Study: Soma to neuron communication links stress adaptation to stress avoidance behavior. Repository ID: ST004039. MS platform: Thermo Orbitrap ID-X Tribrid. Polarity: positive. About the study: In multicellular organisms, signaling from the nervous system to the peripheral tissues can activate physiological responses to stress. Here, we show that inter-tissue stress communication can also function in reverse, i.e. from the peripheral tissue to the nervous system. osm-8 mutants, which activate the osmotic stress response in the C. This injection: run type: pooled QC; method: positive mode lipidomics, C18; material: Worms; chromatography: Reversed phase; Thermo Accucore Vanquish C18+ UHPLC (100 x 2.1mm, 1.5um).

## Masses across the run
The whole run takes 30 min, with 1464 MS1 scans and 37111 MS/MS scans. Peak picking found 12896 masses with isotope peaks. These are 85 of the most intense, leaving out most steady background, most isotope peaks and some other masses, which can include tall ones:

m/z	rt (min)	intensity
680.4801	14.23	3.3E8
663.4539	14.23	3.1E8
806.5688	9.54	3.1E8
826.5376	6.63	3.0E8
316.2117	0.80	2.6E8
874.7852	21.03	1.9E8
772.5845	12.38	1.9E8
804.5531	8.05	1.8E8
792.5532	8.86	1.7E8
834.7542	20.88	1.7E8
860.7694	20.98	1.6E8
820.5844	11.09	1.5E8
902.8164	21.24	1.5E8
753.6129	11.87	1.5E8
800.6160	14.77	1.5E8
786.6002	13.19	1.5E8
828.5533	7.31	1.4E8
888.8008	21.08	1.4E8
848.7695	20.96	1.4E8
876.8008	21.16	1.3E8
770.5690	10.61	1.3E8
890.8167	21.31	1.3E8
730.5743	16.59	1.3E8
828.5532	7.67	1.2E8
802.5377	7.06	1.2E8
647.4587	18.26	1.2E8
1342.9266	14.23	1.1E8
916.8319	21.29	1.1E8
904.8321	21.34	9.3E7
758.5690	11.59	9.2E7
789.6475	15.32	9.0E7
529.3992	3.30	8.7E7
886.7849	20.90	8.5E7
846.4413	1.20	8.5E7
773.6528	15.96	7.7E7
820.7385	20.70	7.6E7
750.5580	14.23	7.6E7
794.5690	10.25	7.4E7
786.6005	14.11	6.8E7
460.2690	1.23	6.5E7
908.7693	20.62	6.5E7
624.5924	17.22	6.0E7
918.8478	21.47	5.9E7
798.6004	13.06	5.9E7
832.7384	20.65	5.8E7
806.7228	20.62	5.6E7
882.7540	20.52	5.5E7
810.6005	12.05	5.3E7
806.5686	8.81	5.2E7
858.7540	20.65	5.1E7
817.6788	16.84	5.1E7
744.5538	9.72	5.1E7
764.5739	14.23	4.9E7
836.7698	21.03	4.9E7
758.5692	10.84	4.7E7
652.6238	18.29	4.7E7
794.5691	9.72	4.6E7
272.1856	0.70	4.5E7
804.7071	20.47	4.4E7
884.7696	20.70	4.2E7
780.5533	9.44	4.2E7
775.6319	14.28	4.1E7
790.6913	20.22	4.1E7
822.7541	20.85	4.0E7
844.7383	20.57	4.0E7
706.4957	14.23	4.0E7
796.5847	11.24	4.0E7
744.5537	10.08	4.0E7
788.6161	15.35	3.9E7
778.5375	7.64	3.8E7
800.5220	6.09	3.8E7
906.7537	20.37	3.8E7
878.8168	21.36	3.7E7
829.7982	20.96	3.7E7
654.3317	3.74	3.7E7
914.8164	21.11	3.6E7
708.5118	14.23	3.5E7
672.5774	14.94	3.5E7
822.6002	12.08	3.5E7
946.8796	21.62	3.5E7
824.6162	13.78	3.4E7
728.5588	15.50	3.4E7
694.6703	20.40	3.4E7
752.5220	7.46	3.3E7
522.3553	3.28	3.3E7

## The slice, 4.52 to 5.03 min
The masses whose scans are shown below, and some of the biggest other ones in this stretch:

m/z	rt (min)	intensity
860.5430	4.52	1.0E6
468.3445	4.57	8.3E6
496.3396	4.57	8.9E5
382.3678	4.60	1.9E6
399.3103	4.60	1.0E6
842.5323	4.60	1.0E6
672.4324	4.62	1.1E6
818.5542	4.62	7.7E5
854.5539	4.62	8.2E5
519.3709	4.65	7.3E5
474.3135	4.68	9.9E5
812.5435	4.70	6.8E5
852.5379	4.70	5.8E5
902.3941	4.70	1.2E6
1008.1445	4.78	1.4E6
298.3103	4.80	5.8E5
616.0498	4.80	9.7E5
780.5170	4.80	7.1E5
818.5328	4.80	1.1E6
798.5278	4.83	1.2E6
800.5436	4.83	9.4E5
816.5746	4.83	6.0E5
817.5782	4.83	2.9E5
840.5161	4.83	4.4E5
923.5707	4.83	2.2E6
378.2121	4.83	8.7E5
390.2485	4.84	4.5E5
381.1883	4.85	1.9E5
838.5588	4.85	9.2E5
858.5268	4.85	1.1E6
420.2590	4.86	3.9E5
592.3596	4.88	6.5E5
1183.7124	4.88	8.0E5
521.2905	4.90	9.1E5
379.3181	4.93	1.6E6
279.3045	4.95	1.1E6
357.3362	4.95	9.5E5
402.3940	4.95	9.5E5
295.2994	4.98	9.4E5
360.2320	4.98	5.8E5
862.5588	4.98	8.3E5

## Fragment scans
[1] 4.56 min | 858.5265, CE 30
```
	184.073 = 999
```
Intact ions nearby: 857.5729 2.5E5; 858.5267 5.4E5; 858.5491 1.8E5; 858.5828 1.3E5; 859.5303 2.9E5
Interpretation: The ion is C46H78NNaO10P+. Another ion of the same compound would help confirm this.

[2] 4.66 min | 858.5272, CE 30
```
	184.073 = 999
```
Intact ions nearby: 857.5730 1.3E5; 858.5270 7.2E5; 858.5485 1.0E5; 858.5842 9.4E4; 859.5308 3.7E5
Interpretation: Tentative composition C46H78NNaO10P+. Another ion of the same compound would help confirm this.

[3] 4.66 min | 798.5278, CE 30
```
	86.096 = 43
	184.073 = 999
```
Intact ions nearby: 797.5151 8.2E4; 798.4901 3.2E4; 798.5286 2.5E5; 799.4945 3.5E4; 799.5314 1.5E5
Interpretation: Likely formula C43H76NO10P ([M+H]+, ion C43H77NO10P+).
Structure candidates for C43H76NO10P [M+H]+, most likely first: CCCCCCCCCCCCCCC(=O)OCC(COP(=O)([O-])OCC[N+](C)(C)C)OC(=O)CCCC=CCC1C=CC(=O)C1C=CC(O)CCCCC (15%); CCCCCCCCCCCCCCC(=O)OC(COC(=O)CCCC=CCC1C=CC(=O)C1C=CC(O)CCCCC)COP(=O)([O-])OCC[N+](C)(C)C (7%); something else (78%)
Annotated peaks: 86.096: C5H12N+; 184.073: C5H15NO4P+

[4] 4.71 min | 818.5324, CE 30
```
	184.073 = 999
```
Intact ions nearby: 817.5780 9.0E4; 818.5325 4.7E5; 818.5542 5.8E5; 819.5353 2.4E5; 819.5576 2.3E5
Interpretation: [M+H]+ of PC 38:8;O, C46H76NO9P.
Annotated peaks: 184.073: C5H15NO4P+

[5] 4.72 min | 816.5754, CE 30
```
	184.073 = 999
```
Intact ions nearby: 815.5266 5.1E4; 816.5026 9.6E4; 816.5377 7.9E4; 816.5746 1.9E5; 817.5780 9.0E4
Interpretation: Likely the lipid PC 36:3;O2 (C44H82NO10P, [M+H]+). The spectrum may be mixed.
Annotated peaks: 184.073: C5H15NO4P+

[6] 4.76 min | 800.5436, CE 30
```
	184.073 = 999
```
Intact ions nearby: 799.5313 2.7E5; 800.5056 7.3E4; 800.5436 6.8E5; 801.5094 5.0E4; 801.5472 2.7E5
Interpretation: Likely formula C43H78NO10P ([M+H]+, ion C43H79NO10P+).
Annotated peaks: 184.073: C5H15NO4P+

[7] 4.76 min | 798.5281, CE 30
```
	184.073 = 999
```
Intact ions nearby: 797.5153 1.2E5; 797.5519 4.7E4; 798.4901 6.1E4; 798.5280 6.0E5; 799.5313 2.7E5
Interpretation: Tentative composition C43H77NO10P+.
Annotated peaks: 184.073: C5H15NO4P+

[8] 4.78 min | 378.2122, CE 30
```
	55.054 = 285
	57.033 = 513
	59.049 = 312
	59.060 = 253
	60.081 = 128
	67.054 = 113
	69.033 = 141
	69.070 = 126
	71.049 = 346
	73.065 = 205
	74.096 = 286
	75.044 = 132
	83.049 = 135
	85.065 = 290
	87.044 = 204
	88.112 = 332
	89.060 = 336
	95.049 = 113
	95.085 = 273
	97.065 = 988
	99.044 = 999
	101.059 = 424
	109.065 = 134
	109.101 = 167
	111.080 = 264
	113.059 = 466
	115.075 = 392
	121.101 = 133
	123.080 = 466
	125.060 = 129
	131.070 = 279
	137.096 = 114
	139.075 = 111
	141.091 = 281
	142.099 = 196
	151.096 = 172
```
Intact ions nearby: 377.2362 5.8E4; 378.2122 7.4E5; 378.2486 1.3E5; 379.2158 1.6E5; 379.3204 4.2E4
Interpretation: The ion is C17H32NO8+.
Annotated peaks: 55.054: C4H7+; 57.033: C3H5O+; 59.049: C3H7O+; 67.054: C5H7+; 69.033: C4H5O+; 69.070: C5H9+; 71.049: C4H7O+; 73.065: C4H9O+; 75.044: C3H7O2+; 83.049: C5H7O+; 85.065: C5H9O+; 87.044: C4H7O2+; 89.060: C4H9O2+; 95.049: C6H7O+; 95.085: C7H11+; 97.065: C6H9O+; 99.044: C5H7O2+; 101.059: C5H9O2+; 109.065: C7H9O+; 109.101: C8H13+; 111.080: C7H11O+; 113.059: C6H9O2+; 115.075: C6H11O2+; 121.101: C9H13+; 123.080: C8H11O+; 125.060: C7H9O2+; 131.070: C6H11O3+; 137.096: C9H13O+; 139.075: C8H11O2+; 141.091: C8H13O2+; 151.096: C6H15O4+

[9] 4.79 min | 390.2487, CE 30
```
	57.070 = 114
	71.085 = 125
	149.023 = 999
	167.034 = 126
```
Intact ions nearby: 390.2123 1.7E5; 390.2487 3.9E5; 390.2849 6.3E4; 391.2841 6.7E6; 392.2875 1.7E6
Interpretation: Small ions: 71.085 C5H11+, 57.070 C4H9+.

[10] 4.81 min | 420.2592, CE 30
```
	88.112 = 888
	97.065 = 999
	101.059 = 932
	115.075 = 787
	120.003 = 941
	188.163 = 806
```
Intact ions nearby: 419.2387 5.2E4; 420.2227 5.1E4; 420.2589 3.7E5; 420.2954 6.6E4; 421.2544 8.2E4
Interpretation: Tentative composition C20H38NO8+. A better scan would help confirm this.
Annotated peaks: 88.112: C5H14N+; 97.065: C6H9O+; 101.059: C5H9O2+; 115.075: C6H11O2+; 188.163: C10H22NO2+

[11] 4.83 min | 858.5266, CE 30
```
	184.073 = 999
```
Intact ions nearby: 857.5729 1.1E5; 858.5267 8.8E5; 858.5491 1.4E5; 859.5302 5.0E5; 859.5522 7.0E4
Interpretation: The ion is C46H78NNaO10P+. Class: Glycerophospholipids. Another ion of the same compound would help confirm this.

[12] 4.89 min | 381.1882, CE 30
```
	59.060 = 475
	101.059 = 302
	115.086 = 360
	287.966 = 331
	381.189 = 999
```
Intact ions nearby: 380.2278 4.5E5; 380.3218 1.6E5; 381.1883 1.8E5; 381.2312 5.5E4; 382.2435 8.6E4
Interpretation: Tentative composition C18H30NaO7+. Another ion of the same compound would help confirm this. The spectrum may be mixed.

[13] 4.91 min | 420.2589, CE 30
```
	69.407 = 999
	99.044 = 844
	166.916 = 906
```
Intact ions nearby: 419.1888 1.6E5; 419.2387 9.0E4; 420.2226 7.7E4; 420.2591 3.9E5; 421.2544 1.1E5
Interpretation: Tentative composition C20H38NO8+. A better scan would help confirm this. Some main peaks are unassigned, so the spectrum may be mixed.

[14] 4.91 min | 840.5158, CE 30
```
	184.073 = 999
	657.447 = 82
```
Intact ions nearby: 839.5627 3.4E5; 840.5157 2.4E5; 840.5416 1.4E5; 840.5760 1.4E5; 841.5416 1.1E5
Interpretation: This mass peaks at the same time as that of scan 4, and together they fit one molecule, C46H76NO9P, as [M+H]+ there and [M+Na]+ here. The ion is then C46H76NNaO9P+.

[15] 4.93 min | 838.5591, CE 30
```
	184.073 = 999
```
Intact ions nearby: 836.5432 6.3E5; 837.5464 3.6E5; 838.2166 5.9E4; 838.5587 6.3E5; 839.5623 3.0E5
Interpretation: This mass peaks at the same time as that of scan 5, and together they fit one molecule, C44H82NO10P, as [M+H]+ there and [M+Na]+ here. From this scan alone: The ion is C46H81NO10P+.
Annotated peaks: 184.073: C5H15NO4P+

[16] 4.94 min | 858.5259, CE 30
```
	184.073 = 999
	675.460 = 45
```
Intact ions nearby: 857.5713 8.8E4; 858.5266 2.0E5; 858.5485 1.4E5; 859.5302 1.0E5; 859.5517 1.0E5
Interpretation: The ion is C46H78NNaO10P+. Class: Glycerophospholipids. Another ion of the same compound would help confirm this.

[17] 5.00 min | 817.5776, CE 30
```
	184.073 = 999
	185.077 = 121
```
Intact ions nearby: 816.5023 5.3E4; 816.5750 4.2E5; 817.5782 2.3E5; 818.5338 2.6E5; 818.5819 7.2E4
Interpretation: Likely the lipid PC 36:3;O2 (C44H82NO10P, [M+H]+). What was isolated is the M+1 isotope of that ion.

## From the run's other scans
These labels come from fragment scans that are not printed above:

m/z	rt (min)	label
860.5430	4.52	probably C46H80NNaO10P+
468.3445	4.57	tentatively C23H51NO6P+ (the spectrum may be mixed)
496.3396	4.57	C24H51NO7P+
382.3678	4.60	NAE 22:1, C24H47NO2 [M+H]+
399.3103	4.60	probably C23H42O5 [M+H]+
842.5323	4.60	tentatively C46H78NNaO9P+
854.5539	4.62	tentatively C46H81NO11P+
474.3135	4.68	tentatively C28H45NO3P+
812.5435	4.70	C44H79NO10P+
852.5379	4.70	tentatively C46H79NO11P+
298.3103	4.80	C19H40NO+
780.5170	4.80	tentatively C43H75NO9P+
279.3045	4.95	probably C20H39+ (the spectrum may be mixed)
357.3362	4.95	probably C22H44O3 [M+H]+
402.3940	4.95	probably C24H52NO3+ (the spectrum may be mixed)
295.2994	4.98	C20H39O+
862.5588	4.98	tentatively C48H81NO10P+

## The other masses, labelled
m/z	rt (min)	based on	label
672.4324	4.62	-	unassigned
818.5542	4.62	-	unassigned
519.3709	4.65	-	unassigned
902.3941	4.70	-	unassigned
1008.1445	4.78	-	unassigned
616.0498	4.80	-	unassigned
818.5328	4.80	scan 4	PC 38:8;O, C46H76NO9P [M+H]+
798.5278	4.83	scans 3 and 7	probably C43H76NO10P [M+H]+
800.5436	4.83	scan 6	probably C43H78NO10P [M+H]+
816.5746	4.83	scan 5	likely PC 36:3;O2, C44H82NO10P [M+H]+ (the spectrum may be mixed)
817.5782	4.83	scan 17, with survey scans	probably an isotope peak of 816.5746
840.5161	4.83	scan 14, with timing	probably [M+Na]+ of the molecule that gives 818.5328 (PC 38:8;O)
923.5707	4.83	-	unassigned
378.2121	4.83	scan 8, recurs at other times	C17H32NO8+ (perhaps background, or a peak's tail)
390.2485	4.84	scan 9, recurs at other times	unassigned (perhaps background, or a peak's tail)
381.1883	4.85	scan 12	tentatively C18H30NaO7+ (the spectrum may be mixed)
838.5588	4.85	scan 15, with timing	C46H81NO10P+, though it may just be [M+Na]+ of the molecule that gives 816.5746 (likely PC 36:3;O2)
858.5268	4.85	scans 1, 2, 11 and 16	probably C46H78NNaO10P+
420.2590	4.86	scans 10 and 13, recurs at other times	tentatively C20H38NO8+ (perhaps background, or a peak's tail)
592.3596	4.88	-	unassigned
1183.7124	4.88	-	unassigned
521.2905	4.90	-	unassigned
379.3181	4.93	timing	probably [M+Na]+ of the molecule that gives 357.3362 (C22H44O3)
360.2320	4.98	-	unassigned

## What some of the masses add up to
- At 4.80 min, 2 masses probably come from one molecule, PC 38:8;O (C46H76NO9P): 818.5328 [M+H]+ and 840.5161 [M+Na]+.
- At 4.95 min, 2 masses probably come from one molecule, C22H44O3: 357.3362 [M+H]+ and 379.3181 [M+Na]+.